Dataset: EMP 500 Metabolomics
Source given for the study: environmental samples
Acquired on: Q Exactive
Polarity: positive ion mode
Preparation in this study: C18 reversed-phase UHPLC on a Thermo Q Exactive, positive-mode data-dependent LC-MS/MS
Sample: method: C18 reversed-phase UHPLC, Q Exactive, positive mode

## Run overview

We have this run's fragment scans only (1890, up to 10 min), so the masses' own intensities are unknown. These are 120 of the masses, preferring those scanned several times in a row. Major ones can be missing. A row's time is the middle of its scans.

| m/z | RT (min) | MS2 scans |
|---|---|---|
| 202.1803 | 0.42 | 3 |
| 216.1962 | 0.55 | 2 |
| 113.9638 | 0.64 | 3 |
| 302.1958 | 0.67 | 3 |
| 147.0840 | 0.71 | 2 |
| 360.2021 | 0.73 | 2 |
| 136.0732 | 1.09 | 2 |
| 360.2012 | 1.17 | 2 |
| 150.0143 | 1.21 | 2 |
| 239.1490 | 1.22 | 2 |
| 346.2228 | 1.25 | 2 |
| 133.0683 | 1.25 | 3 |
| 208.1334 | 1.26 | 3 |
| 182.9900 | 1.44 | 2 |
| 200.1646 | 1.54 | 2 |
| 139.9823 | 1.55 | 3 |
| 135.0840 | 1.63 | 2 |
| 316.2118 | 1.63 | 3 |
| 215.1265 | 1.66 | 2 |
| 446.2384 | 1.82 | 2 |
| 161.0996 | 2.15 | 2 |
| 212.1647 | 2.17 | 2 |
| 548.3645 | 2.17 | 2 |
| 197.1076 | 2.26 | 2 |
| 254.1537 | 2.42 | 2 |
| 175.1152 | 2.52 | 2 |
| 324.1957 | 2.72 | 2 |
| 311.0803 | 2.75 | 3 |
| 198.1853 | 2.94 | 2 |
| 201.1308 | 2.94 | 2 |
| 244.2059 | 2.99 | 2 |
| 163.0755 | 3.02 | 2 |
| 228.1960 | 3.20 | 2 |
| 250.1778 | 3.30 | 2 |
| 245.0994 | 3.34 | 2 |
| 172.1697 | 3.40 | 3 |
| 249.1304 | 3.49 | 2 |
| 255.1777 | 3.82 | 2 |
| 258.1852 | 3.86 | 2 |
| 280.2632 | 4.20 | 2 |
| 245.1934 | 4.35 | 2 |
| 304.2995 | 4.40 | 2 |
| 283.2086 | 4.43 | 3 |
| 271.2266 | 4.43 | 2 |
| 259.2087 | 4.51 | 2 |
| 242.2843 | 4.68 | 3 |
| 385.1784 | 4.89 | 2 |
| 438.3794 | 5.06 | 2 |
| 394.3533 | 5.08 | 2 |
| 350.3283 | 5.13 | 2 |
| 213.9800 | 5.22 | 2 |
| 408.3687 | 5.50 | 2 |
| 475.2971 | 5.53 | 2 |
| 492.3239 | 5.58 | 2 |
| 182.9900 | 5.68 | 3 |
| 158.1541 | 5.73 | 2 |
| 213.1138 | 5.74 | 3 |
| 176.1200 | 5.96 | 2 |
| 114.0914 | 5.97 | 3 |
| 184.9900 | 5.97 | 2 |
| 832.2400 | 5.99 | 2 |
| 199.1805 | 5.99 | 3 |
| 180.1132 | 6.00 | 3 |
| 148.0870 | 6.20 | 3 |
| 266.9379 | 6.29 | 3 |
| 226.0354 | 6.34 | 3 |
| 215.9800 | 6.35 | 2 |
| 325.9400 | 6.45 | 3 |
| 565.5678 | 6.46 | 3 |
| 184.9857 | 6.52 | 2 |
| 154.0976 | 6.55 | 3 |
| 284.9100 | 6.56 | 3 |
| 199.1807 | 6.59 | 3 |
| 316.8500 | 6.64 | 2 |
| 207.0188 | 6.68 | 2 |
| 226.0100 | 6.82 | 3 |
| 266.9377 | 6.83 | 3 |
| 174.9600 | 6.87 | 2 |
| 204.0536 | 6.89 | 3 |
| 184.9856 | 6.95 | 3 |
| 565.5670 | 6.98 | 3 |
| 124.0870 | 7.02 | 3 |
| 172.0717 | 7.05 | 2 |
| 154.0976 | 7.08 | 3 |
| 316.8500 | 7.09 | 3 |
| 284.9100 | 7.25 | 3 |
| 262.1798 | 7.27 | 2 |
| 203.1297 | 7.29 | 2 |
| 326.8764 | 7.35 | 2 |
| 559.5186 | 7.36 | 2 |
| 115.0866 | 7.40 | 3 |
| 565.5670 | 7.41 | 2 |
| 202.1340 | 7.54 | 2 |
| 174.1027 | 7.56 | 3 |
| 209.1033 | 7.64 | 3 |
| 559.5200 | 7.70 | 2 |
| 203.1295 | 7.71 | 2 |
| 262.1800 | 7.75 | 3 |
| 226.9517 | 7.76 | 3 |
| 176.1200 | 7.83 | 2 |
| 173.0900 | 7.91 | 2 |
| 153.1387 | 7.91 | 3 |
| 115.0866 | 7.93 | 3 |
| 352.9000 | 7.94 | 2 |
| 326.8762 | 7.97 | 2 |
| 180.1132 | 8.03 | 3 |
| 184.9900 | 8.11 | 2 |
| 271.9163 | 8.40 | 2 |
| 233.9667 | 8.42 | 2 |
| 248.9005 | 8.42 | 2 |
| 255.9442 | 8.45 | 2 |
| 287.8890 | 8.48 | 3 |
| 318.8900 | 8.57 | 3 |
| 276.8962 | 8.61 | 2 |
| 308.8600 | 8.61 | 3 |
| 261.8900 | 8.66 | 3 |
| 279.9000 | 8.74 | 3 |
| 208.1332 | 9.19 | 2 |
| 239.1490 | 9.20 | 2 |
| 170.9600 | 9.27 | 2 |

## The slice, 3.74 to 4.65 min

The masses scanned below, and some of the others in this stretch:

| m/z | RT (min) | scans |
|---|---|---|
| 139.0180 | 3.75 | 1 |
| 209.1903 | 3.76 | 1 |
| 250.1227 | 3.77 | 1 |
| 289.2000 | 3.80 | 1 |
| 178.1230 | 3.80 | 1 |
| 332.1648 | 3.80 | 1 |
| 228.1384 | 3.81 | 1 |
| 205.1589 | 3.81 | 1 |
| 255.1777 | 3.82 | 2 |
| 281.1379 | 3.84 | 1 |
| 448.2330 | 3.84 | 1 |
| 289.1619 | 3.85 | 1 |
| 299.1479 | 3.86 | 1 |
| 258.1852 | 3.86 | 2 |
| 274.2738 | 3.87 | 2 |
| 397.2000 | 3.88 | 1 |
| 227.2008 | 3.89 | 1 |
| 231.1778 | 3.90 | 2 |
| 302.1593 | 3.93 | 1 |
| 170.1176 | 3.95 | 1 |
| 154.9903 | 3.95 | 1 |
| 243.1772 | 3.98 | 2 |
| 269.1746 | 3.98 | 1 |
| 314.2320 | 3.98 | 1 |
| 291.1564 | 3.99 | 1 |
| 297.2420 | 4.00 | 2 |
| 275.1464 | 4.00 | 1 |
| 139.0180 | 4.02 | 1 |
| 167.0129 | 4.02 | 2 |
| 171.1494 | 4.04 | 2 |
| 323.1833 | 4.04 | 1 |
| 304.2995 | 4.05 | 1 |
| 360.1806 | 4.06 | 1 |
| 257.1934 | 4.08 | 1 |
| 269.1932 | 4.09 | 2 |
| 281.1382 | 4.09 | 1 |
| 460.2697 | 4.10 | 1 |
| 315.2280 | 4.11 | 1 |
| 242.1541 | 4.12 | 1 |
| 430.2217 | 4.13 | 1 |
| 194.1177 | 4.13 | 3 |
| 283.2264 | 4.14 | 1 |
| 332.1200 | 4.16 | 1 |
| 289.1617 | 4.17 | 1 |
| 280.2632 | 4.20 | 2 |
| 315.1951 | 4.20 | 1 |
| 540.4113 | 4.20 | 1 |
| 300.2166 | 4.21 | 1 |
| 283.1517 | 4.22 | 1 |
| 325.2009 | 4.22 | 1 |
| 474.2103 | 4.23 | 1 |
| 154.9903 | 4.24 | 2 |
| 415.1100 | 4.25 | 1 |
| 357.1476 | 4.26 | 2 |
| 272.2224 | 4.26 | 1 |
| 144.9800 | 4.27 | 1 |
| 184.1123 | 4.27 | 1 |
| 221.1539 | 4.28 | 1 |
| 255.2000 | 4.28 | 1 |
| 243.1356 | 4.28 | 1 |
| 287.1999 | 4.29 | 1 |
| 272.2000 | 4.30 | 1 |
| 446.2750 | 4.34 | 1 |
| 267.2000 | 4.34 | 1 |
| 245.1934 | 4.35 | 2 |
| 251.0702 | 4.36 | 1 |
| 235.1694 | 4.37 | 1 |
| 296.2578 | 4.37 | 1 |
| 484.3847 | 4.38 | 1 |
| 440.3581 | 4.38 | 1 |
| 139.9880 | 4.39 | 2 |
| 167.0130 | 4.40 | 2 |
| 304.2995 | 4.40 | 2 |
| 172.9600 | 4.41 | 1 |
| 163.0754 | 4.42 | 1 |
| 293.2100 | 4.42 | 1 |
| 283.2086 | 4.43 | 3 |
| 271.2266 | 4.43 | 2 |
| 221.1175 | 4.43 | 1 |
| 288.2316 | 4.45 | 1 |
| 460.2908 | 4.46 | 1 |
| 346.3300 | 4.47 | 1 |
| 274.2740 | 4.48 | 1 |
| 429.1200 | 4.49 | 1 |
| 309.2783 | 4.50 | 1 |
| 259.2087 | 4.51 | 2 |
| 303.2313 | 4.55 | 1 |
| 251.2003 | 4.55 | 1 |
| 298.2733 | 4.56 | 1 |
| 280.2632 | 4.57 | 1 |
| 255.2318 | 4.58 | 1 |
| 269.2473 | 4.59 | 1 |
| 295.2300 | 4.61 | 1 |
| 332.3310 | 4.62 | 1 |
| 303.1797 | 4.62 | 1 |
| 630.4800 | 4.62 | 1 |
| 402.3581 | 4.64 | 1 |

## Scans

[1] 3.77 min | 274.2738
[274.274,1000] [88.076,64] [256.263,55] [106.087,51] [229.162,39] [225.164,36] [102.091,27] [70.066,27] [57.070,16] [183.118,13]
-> Tentatively Lauryldiethanolamine, CCCCCCCCCCCCN(CCO)CCO or a related isomer (C16H35NO2, [M+H]+).
Structure candidates, most likely first:
  43% Lauryldiethanolamine, CCCCCCCCCCCCN(CCO)CCO as [M+H]+
  25% Palmitic acid, CCCCCCCCCCCCCCCC(=O)O as [M+NH4]+
  32% none of these
Peaks:
  57.070: C4H9+
  70.066: C4H8N+
  88.076: C4H10NO+
  102.091: C5H12NO+
  106.087: C4H12NO2+
  256.263: C16H34NO+ (H2O lost)
  274.274: C16H36NO2+ precursor

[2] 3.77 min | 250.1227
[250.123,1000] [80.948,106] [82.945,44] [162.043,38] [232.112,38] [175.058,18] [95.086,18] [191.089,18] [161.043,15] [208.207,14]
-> Precursor loses H2O to 232.112. Small ions: 95.086 C7H11+.

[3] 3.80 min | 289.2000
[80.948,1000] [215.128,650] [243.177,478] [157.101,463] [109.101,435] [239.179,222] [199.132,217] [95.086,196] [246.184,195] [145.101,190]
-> Small ions: 157.101 C12H13+, 145.101 C11H13+, 109.101 C8H13+, 95.086 C7H11+.

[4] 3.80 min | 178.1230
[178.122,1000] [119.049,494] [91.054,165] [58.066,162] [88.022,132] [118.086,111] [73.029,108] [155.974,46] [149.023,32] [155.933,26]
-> Composition C11H16NO+; not identified further.
Structure candidates for C11H16NO [M]+, most likely first:
  40% trimethyl(phenacyl)azanium, C[N+](C)(C)CC(=O)c1ccccc1
  14% (2-formylphenyl)methyl-trimethylazanium, C[N+](C)(C)Cc1ccccc1C=O
  10% (3-formylphenyl)methyl-trimethylazanium, C[N+](C)(C)Cc1cccc(C=O)c1
  3% (4-formylphenyl)methyl-trimethylazanium, C[N+](C)(C)Cc1ccc(C=O)cc1
  33% none of these
Peaks:
  58.066: C3H8N+
  91.054: C7H7+ (C4H9NO lost)
  119.049: C8H7O+ (C3H9N lost)
  178.122: C11H16NO+ precursor

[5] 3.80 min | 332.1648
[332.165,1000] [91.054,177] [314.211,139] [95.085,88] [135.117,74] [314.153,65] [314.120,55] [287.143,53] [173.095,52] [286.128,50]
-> Ion formula probably C22H22NO2+.
Structure candidates for C22H21NO2 [M+H]+, most likely first:
  13% N-benzyl-1,1-bis(4-methoxyphenyl)methanimine, COc1ccc(C(=NCc2ccccc2)c2ccc(OC)cc2)cc1
  87% none of these
Peaks:
  91.054: C7H7+
  95.085: C7H11+
  135.117: C10H15+
  173.095: C12H13O+
  287.143: C21H19O+ (CH3NO lost)
  314.153: C22H20NO+ (H2O lost)
  332.165: C22H22NO2+ precursor

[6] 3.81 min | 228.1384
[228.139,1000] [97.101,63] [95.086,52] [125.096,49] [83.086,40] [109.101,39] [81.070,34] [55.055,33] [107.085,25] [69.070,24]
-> Composition C15H18NO+; not identified further.
Peaks:
  55.055: C4H7+
  69.070: C5H9+
  81.070: C6H9+
  83.086: C6H11+
  95.086: C7H11+
  97.101: C7H13+
  107.085: C8H11+
  109.101: C8H13+
  125.096: C8H13O+
  228.139: C15H18NO+ precursor

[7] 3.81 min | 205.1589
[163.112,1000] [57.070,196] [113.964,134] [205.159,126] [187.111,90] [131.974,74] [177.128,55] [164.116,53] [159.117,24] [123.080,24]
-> Composition C14H21O+; not identified further.
Peaks:
  57.070: C4H9+
  163.112: C11H15O+ (C3H6 lost)
  177.128: C12H17O+ (C2H4 lost)
  205.159: C14H21O+ precursor

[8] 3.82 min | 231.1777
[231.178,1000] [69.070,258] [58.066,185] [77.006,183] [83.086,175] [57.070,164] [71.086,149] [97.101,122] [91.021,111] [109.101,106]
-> C13H27OS+; most likely C13H26OS as [M+H]+. No structure assigned.
Structure candidates for C13H26OS [M+H]+, most likely first:
  10% 1-sulfinyltridecane, CCCCCCCCCCCCC=S=O
  90% none of these
Peaks:
  57.070: C4H9+
  69.070: C5H9+
  71.086: C5H11+
  77.006: C2H5OS+
  83.086: C6H11+
  91.021: C3H7OS+
  97.101: C7H13+
  109.101: C8H13+
  231.178: C13H27OS+ precursor

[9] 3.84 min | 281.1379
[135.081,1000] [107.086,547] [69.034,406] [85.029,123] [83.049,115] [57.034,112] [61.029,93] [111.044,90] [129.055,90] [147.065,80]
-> Composition C15H21O5+; not identified further.
Structure candidates for C15H22O6 [M+H-H2O]+, most likely first:
  27% Cc1ccc(C2OC(CO)C(O)C(C(O)CO)O2)cc1C
  9% Cc1ccc(C2OCC(O)C(C(O)C(O)CO)O2)cc1C
  7% Cc1ccc(C2OCC(O)C(C(O)C(O)CO)O2)c(C)c1
  57% none of these
Peaks:
  57.034: C3H5O+
  61.029: C2H5O2+
  69.034: C4H5O+
  83.049: C5H7O+
  85.029: C4H5O2+
  107.086: C8H11+
  111.044: C6H7O2+
  129.055: C6H9O3+
  135.081: C9H11O+
  147.065: C6H11O4+

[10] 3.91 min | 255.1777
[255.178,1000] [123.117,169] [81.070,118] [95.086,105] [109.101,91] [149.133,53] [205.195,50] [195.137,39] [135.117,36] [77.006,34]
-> Ion formula probably C15H27OS+.
Peaks:
  77.006: C2H5OS+
  81.070: C6H9+
  95.086: C7H11+
  109.101: C8H13+
  123.117: C9H15+
  135.117: C10H15+
  149.133: C11H17+
  205.195: C15H25+ (H2OS lost)
  255.178: C15H27OS+ precursor

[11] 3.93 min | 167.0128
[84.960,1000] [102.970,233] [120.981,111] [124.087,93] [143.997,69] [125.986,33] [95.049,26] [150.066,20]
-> Reads as inorganic or metal-containing ion.

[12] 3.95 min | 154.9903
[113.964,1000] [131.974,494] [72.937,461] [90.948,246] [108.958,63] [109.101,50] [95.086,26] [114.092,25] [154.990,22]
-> Reads as inorganic or metal-containing ion.

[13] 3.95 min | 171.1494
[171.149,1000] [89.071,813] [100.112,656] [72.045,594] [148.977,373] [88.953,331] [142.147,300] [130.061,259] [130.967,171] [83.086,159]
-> C9H19N2O+; most likely C9H18N2O as [M+H]+. No structure assigned.
Structure candidates for C9H18N2O [M+H]+, most likely first:
  33% 3-Cyclohexyl-1,1-dimethylurea, CN(C)C(=O)NC1CCCCC1
  4% 1-Cyclohexyl-3-ethylurea, CCNC(=O)NC1CCCCC1
  63% none of these
Peaks:
  72.045: C3H6NO+ (C6H13N lost)
  83.086: C6H11+ (C3H8N2O lost)
  89.071: C3H9N2O+ (C6H10 lost)
  100.112: C6H14N+ (C3H5NO lost)
  171.149: C9H19N2O+ precursor

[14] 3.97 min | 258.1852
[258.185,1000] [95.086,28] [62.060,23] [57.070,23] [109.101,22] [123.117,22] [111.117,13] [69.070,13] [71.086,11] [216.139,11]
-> Composition C17H24NO+; not identified further.
Peaks:
  57.070: C4H9+
  62.060: C2H8NO+
  69.070: C5H9+
  71.086: C5H11+
  95.086: C7H11+
  109.101: C8H13+
  111.117: C8H15+
  123.117: C9H15+
  216.139: C14H18NO+ (C3H6 lost)
  258.185: C17H24NO+ precursor

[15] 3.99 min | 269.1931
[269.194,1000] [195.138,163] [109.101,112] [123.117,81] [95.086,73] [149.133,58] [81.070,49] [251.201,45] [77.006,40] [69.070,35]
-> Small ions: 149.133 C11H17+, 123.117 C9H15+, 109.101 C8H13+, 95.086 C7H11+, 81.070 C6H9+, 69.070 C5H9+.

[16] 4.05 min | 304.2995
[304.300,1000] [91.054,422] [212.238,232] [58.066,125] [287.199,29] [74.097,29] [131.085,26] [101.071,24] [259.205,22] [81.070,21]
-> Tentatively Benzododecinium, CCCCCCCCCCCC[N+](C)(C)Cc1ccccc1 or a related isomer (C21H38N, [M]+). Likely class: Benzene and substituted derivatives.
Peaks:
  58.066: C3H8N+
  74.097: C4H12N+
  81.070: C6H9+
  91.054: C7H7+
  131.085: C10H11+
  212.238: C14H30N+ (C7H8 lost)
  304.300: C21H38N+ precursor

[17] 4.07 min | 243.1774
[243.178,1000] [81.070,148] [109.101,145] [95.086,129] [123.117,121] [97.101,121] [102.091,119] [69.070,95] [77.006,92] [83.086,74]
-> C14H27OS+; most likely C14H26OS as [M+H]+. No structure assigned. A better scan would help confirm this.
Peaks:
  69.070: C5H9+
  77.006: C2H5OS+
  81.070: C6H9+
  83.086: C6H11+
  95.086: C7H11+
  97.101: C7H13+
  109.101: C8H13+
  123.117: C9H15+
  243.178: C14H27OS+ precursor

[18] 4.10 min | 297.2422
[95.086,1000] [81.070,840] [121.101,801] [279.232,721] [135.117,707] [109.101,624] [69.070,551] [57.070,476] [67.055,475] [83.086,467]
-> Composition C18H33O3+; not identified further.
Peaks:
  57.070: C4H9+
  67.055: C5H7+
  69.070: C5H9+
  81.070: C6H9+
  83.086: C6H11+
  95.086: C7H11+
  109.101: C8H13+
  121.101: C9H13+
  135.117: C10H15+
  279.232: C18H31O2+ (H2O lost)

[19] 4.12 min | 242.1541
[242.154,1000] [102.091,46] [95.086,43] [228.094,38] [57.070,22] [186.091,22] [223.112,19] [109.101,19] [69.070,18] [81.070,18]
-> Composition C16H20NO+; not identified further.
Peaks:
  57.070: C4H9+
  69.070: C5H9+
  81.070: C6H9+
  95.086: C7H11+
  102.091: C5H12NO+
  109.101: C8H13+
  186.091: C12H12NO+ (C4H8 lost)
  242.154: C16H20NO+ precursor

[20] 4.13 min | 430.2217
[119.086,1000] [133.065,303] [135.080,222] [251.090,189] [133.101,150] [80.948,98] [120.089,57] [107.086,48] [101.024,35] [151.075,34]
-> C24H32NO6+; most likely C24H28O6 as [M+NH4]+. No structure assigned.
Peaks:
  107.086: C8H11+
  119.086: C9H11+
  133.065: C9H9O+
  133.101: C10H13+
  135.080: C9H11O+
  251.090: C13H15O5+

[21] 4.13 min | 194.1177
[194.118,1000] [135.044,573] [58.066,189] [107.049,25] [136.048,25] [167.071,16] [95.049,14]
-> C11H16NO2+; most likely C11H16NO2 as [M]+. No structure assigned.
Structure candidates for C11H16NO2 [M]+, most likely first:
  57% (4-carboxyphenyl)methyl-trimethylazanium, C[N+](C)(C)Cc1ccc(C(=O)O)cc1
  6% (3-carboxyphenyl)methyl-trimethylazanium, C[N+](C)(C)Cc1cccc(C(=O)O)c1
  37% none of these
Peaks:
  58.066: C3H8N+
  107.049: C7H7O+ (C4H9NO lost)
  135.044: C8H7O2+ (C3H9N lost)
  194.118: C11H16NO2+ precursor

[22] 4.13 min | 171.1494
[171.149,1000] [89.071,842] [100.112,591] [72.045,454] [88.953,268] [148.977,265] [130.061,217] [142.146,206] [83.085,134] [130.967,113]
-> C9H19N2O+; most likely C9H18N2O as [M+H]+. No structure assigned.
Structure candidates for C9H18N2O [M+H]+, most likely first:
  33% 3-Cyclohexyl-1,1-dimethylurea, CN(C)C(=O)NC1CCCCC1
  4% 1-Cyclohexyl-3-ethylurea, CCNC(=O)NC1CCCCC1
  63% none of these
Peaks:
  72.045: C3H6NO+ (C6H13N lost)
  83.085: C6H11+ (C3H8N2O lost)
  89.071: C3H9N2O+ (C6H10 lost)
  100.112: C6H14N+ (C3H5NO lost)
  171.149: C9H19N2O+ precursor

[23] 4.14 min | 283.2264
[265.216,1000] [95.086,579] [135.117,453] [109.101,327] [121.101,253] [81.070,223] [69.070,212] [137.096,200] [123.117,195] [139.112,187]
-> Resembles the [M+H]+ spectrum of FA 18:2;O (m/z 297.2424); the precursor differs by -CH2. So [M+H]+ of C17H30O3. Treat the relationship as a lead only.
Peaks:
  69.070: C5H9+
  81.070: C6H9+
  95.086: C7H11+
  109.101: C8H13+
  121.101: C9H13+
  123.117: C9H15+
  135.117: C10H15+
  137.096: C9H13O+
  139.112: C9H15O+
  265.216: C17H29O2+ (H2O lost)

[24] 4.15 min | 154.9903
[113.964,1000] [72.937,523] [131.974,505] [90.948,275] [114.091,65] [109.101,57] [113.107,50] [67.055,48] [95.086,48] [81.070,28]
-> Reads as inorganic or metal-containing ion.

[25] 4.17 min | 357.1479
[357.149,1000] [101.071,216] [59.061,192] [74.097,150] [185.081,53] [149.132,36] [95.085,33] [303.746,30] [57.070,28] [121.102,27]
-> Small ions: 149.132 C11H17+, 121.102 C9H13+, 101.071 C4H9N2O+, 95.085 C7H11+, 74.097 C4H12N+, 59.061 C2H7N2+, 57.070 C4H9+. Tentative formulas, best first: C16H25N2O5S+ 0.24.

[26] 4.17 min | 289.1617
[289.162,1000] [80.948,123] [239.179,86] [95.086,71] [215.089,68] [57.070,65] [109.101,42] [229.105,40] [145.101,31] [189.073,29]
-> Small ions: 145.101 C11H13+, 109.101 C8H13+, 95.086 C7H11+, 57.070 C4H9+.

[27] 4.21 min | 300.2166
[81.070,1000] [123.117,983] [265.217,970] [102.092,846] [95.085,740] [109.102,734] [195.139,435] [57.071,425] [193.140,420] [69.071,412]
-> Ion formula probably C16H30NO4+.
Peaks:
  57.071: C4H9+
  69.071: C5H9+
  81.070: C6H9+
  95.085: C7H11+
  102.092: C5H12NO+
  109.102: C8H13+
  123.117: C9H15+
  195.139: C12H19O2+

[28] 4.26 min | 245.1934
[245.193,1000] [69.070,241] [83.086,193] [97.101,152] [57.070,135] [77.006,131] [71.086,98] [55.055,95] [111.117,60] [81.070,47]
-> Ion formula probably C14H29OS+.
Peaks:
  55.055: C4H7+
  57.070: C4H9+
  69.070: C5H9+
  71.086: C5H11+
  77.006: C2H5OS+
  81.070: C6H9+
  83.086: C6H11+
  97.101: C7H13+
  111.117: C8H15+
  245.193: C14H29OS+ precursor

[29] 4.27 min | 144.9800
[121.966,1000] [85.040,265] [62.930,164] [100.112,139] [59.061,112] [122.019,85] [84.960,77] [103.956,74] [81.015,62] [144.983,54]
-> Unassigned.

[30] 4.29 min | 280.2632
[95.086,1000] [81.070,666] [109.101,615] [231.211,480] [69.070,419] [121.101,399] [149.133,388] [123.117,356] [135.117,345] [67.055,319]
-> Composition C18H34NO+; not identified further. Likely class: Fatty Acyls.
Peaks:
  67.055: C5H7+
  69.070: C5H9+
  81.070: C6H9+
  95.086: C7H11+
  109.101: C8H13+
  121.101: C9H13+
  123.117: C9H15+
  135.117: C10H15+
  149.133: C11H17+
  231.211: C17H27+

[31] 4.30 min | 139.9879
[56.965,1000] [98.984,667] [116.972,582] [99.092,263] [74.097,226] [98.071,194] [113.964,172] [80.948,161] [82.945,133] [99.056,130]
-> Reads as inorganic or metal-containing ion. A better scan would help confirm this.

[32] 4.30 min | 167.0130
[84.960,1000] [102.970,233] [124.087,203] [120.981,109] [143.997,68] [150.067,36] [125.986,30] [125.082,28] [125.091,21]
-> Likely calcium adduct ion: CaC5H7N2O2+.

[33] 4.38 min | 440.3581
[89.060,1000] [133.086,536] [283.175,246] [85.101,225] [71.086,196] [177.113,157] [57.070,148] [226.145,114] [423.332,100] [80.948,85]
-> C22H50NO7+; most likely C22H46O7 as [M+NH4]+. No structure assigned. Likely class: Organooxygen compounds.
Structure candidates for C22H46O7 [M+NH4]+, most likely first:
  45% CCCCCCCCCCOCCOCCOCCOCCOCCOCCO
  6% CC(C)CCCCCCCOCCOCCOCCOCCOCCOCCO
  49% none of these
Peaks:
  57.070: C4H9+
  71.086: C5H11+
  85.101: C6H13+
  89.060: C4H9O2+
  133.086: C6H13O3+
  177.113: C8H17O4+
  226.145: C12H20NO3+
  283.175: C12H27O7+
  423.332: C22H47O7+ (NH3 lost)

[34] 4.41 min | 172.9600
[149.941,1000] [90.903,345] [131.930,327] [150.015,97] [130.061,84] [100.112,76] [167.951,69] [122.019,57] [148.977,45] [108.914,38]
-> Reads as inorganic or metal-containing ion.

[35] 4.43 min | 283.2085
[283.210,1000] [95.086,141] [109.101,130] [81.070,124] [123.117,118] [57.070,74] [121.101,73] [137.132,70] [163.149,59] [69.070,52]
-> Ion formula probably C17H31OS+.
Peaks:
  57.070: C4H9+
  69.070: C5H9+
  81.070: C6H9+
  95.086: C7H11+
  109.101: C8H13+
  121.101: C9H13+
  123.117: C9H15+
  137.132: C10H17+
  163.149: C12H19+
  283.210: C17H31OS+ precursor

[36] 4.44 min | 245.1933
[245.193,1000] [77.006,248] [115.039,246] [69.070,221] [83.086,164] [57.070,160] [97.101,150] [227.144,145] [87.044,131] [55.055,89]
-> Ion formula probably C14H29OS+.
Peaks:
  55.055: C4H7+
  57.070: C4H9+
  69.070: C5H9+
  77.006: C2H5OS+
  83.086: C6H11+
  97.101: C7H13+
  245.193: C14H29OS+ precursor

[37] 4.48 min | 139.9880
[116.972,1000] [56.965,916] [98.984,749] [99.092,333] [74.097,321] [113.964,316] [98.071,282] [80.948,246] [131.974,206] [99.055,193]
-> Reads as inorganic or metal-containing ion. A better scan would help confirm this.

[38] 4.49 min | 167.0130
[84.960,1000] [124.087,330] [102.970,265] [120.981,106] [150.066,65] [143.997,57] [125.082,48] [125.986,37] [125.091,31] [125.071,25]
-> Likely calcium adduct ion: CaC5H7N2O2+.

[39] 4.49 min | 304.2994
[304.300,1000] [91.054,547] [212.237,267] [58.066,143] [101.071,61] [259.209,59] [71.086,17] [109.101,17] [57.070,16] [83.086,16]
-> Tentatively Benzododecinium, CCCCCCCCCCCC[N+](C)(C)Cc1ccccc1 or a related isomer (C21H38N, [M]+). Likely class: Benzene and substituted derivatives.
Peaks:
  58.066: C3H8N+
  91.054: C7H7+
  212.237: C14H30N+ (C7H8 lost)
  304.300: C21H38N+ precursor

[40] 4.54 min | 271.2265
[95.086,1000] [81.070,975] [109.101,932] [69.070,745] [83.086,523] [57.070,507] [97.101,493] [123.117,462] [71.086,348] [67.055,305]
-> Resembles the [M+H]+ spectrum of 8-hydroxy-8-(3-octyloxiran-2-yl)octanoic acid (CCCCCCCCC1OC1C(O)CCCCCCC(=O)O, m/z 315.2530); the precursor differs by -C2H4O. Likely C16H30O3, observed as [M+H]+. The scaffold is a hypothesis.
Peaks:
  57.070: C4H9+
  67.055: C5H7+
  69.070: C5H9+
  71.086: C5H11+
  81.070: C6H9+
  83.086: C6H11+
  95.086: C7H11+
  97.101: C7H13+
  109.101: C8H13+
  123.117: C9H15+

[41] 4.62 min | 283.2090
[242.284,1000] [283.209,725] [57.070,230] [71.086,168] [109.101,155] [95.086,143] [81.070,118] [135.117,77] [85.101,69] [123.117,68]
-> Small ions: 135.117 C10H15+, 123.117 C9H15+, 109.101 C8H13+, 95.086 C7H11+, 85.101 C6H13+, 81.070 C6H9+, 71.086 C5H11+, 57.070 C4H9+.

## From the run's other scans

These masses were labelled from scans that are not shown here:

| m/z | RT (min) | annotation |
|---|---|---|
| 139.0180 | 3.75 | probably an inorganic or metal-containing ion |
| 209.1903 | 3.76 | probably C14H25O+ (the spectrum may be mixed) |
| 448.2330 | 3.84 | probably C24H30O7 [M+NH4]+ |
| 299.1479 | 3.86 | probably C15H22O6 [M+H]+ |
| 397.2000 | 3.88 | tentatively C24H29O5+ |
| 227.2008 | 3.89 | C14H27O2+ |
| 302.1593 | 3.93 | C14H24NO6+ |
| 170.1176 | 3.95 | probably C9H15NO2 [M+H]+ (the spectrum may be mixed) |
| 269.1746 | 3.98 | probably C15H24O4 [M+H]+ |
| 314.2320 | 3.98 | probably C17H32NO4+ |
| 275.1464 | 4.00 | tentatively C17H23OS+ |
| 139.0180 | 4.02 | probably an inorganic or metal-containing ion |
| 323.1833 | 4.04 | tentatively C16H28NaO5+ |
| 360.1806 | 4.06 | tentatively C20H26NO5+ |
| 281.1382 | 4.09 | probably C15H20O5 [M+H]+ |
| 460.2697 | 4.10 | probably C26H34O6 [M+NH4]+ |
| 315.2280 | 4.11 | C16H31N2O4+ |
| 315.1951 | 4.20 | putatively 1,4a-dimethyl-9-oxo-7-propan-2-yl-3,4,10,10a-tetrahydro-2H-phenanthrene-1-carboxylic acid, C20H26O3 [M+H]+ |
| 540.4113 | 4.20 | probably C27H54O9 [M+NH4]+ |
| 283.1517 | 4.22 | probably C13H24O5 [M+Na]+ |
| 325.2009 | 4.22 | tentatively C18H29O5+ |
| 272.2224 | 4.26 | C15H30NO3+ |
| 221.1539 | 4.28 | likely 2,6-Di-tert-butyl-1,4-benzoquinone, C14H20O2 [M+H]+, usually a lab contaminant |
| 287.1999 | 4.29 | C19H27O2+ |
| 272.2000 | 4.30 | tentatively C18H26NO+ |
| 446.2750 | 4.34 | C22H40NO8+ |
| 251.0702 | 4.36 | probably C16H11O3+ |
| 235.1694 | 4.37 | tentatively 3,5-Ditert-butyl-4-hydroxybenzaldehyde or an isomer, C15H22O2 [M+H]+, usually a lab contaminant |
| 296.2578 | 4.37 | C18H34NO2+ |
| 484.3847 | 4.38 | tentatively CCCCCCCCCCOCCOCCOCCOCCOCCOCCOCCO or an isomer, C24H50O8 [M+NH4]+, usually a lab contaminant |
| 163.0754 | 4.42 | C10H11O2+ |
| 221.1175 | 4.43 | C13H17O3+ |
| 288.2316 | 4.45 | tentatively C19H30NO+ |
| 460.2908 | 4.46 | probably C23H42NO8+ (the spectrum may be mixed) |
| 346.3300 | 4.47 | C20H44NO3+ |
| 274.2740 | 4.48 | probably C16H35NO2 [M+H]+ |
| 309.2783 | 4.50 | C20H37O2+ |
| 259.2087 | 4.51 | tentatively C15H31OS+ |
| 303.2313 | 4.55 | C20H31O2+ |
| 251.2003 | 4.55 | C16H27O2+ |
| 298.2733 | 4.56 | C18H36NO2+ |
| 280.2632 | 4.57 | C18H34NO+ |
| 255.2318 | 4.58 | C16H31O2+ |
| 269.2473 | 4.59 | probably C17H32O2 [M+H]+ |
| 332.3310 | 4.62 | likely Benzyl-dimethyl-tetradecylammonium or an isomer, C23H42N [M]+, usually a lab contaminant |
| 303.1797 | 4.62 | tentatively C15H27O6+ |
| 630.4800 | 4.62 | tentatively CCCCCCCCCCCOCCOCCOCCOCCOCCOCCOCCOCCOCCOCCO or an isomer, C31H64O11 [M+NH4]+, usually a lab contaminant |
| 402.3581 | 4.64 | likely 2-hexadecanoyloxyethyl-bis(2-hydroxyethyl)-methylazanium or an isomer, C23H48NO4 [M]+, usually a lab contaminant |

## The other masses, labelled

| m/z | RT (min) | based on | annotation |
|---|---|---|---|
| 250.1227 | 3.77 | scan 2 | not assigned |
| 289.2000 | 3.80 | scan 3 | not assigned |
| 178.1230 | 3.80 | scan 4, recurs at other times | C11H16NO+ (perhaps background, or a peak's tail) |
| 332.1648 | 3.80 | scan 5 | tentatively C22H22NO2+ |
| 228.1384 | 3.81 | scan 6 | C15H18NO+ |
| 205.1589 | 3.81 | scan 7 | C14H21O+ |
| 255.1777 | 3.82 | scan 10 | tentatively C15H27OS+ |
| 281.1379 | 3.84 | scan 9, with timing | probably [M+H-H2O]+ of the molecule that gives 299.1479 (C15H22O6) |
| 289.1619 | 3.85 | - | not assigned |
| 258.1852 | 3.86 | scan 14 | C17H24NO+ |
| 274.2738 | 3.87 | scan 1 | tentatively Lauryldiethanolamine or an isomer, C16H35NO2 [M+H]+, usually a lab contaminant |
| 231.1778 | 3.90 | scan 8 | probably C13H26OS [M+H]+ |
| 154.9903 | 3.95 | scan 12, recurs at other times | probably an inorganic or metal-containing ion (perhaps background, or a peak's tail) |
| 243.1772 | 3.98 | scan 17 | probably C14H26OS [M+H]+ |
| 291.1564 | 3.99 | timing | probably [M+Na]+ of the molecule that gives 269.1746 (C15H24O4) |
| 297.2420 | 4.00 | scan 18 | C18H33O3+ |
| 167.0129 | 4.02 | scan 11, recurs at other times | probably an inorganic or metal-containing ion (perhaps background, or a peak's tail) |
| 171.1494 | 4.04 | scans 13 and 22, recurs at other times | probably C9H18N2O [M+H]+ (perhaps background, or a peak's tail) |
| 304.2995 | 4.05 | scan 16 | tentatively Benzododecinium or an isomer, C21H38N [M]+, usually a lab contaminant |
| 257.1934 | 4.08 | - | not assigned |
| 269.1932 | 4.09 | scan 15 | not assigned |
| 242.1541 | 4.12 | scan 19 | C16H20NO+ |
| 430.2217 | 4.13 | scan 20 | probably C24H28O6 [M+NH4]+ |
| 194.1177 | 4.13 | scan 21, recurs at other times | probably C11H16NO2 [M]+ (perhaps background, or a peak's tail) |
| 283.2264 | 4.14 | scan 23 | probably C17H30O3 [M+H]+ |
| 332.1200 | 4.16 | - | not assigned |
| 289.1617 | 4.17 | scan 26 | not assigned |
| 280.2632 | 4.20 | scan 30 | C18H34NO+ |
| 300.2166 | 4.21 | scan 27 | tentatively C16H30NO4+ |
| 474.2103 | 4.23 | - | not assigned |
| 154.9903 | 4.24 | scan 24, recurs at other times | probably an inorganic or metal-containing ion (perhaps background, or a peak's tail) |
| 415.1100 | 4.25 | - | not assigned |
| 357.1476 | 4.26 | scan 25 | not assigned |
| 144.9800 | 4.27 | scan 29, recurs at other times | not assigned (perhaps background, or a peak's tail) |
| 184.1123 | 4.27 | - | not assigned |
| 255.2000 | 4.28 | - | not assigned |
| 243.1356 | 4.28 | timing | probably [M+Na]+ of the molecule that gives 221.1539 (likely 2,6-Di-tert-butyl-1,4-benzoquinone), usually a lab contaminant |
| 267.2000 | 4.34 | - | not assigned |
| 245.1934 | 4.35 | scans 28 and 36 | tentatively C14H29OS+ |
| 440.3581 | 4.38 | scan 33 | probably C22H46O7 [M+NH4]+ |
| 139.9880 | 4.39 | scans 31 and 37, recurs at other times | probably an inorganic or metal-containing ion (perhaps background, or a peak's tail) |
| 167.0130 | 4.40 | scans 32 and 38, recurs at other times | probably a calcium adduct ion (perhaps background, or a peak's tail) |
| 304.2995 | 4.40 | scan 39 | tentatively Benzododecinium or an isomer, C21H38N [M]+, usually a lab contaminant |
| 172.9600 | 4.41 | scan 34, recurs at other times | probably an inorganic or metal-containing ion (perhaps background, or a peak's tail) |
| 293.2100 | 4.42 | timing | probably [M+Na]+ of the molecule that gives 271.2266 (C16H30O3) |
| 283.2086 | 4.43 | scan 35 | tentatively C17H31OS+ |
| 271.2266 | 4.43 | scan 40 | probably C16H30O3 [M+H]+ |
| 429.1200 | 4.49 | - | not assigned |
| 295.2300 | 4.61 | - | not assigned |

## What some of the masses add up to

- At 3.86 min, 2 masses probably come from one molecule, C15H22O6: 299.1479 [M+H]+ and 281.1379 [M+H-H2O]+.
- At 3.98 min, 2 masses probably come from one molecule, C15H24O4: 269.1746 [M+H]+ and 291.1564 [M+Na]+.
- At 4.28 min, 2 masses probably come from one molecule, likely 2,6-Di-tert-butyl-1,4-benzoquinone (C14H20O2), usually a lab contaminant: 221.1539 [M+H]+ and 243.1356 [M+Na]+.
- At 4.43 min, 2 masses probably come from one molecule, C16H30O3: 271.2266 [M+H]+ and 293.2100 [M+Na]+.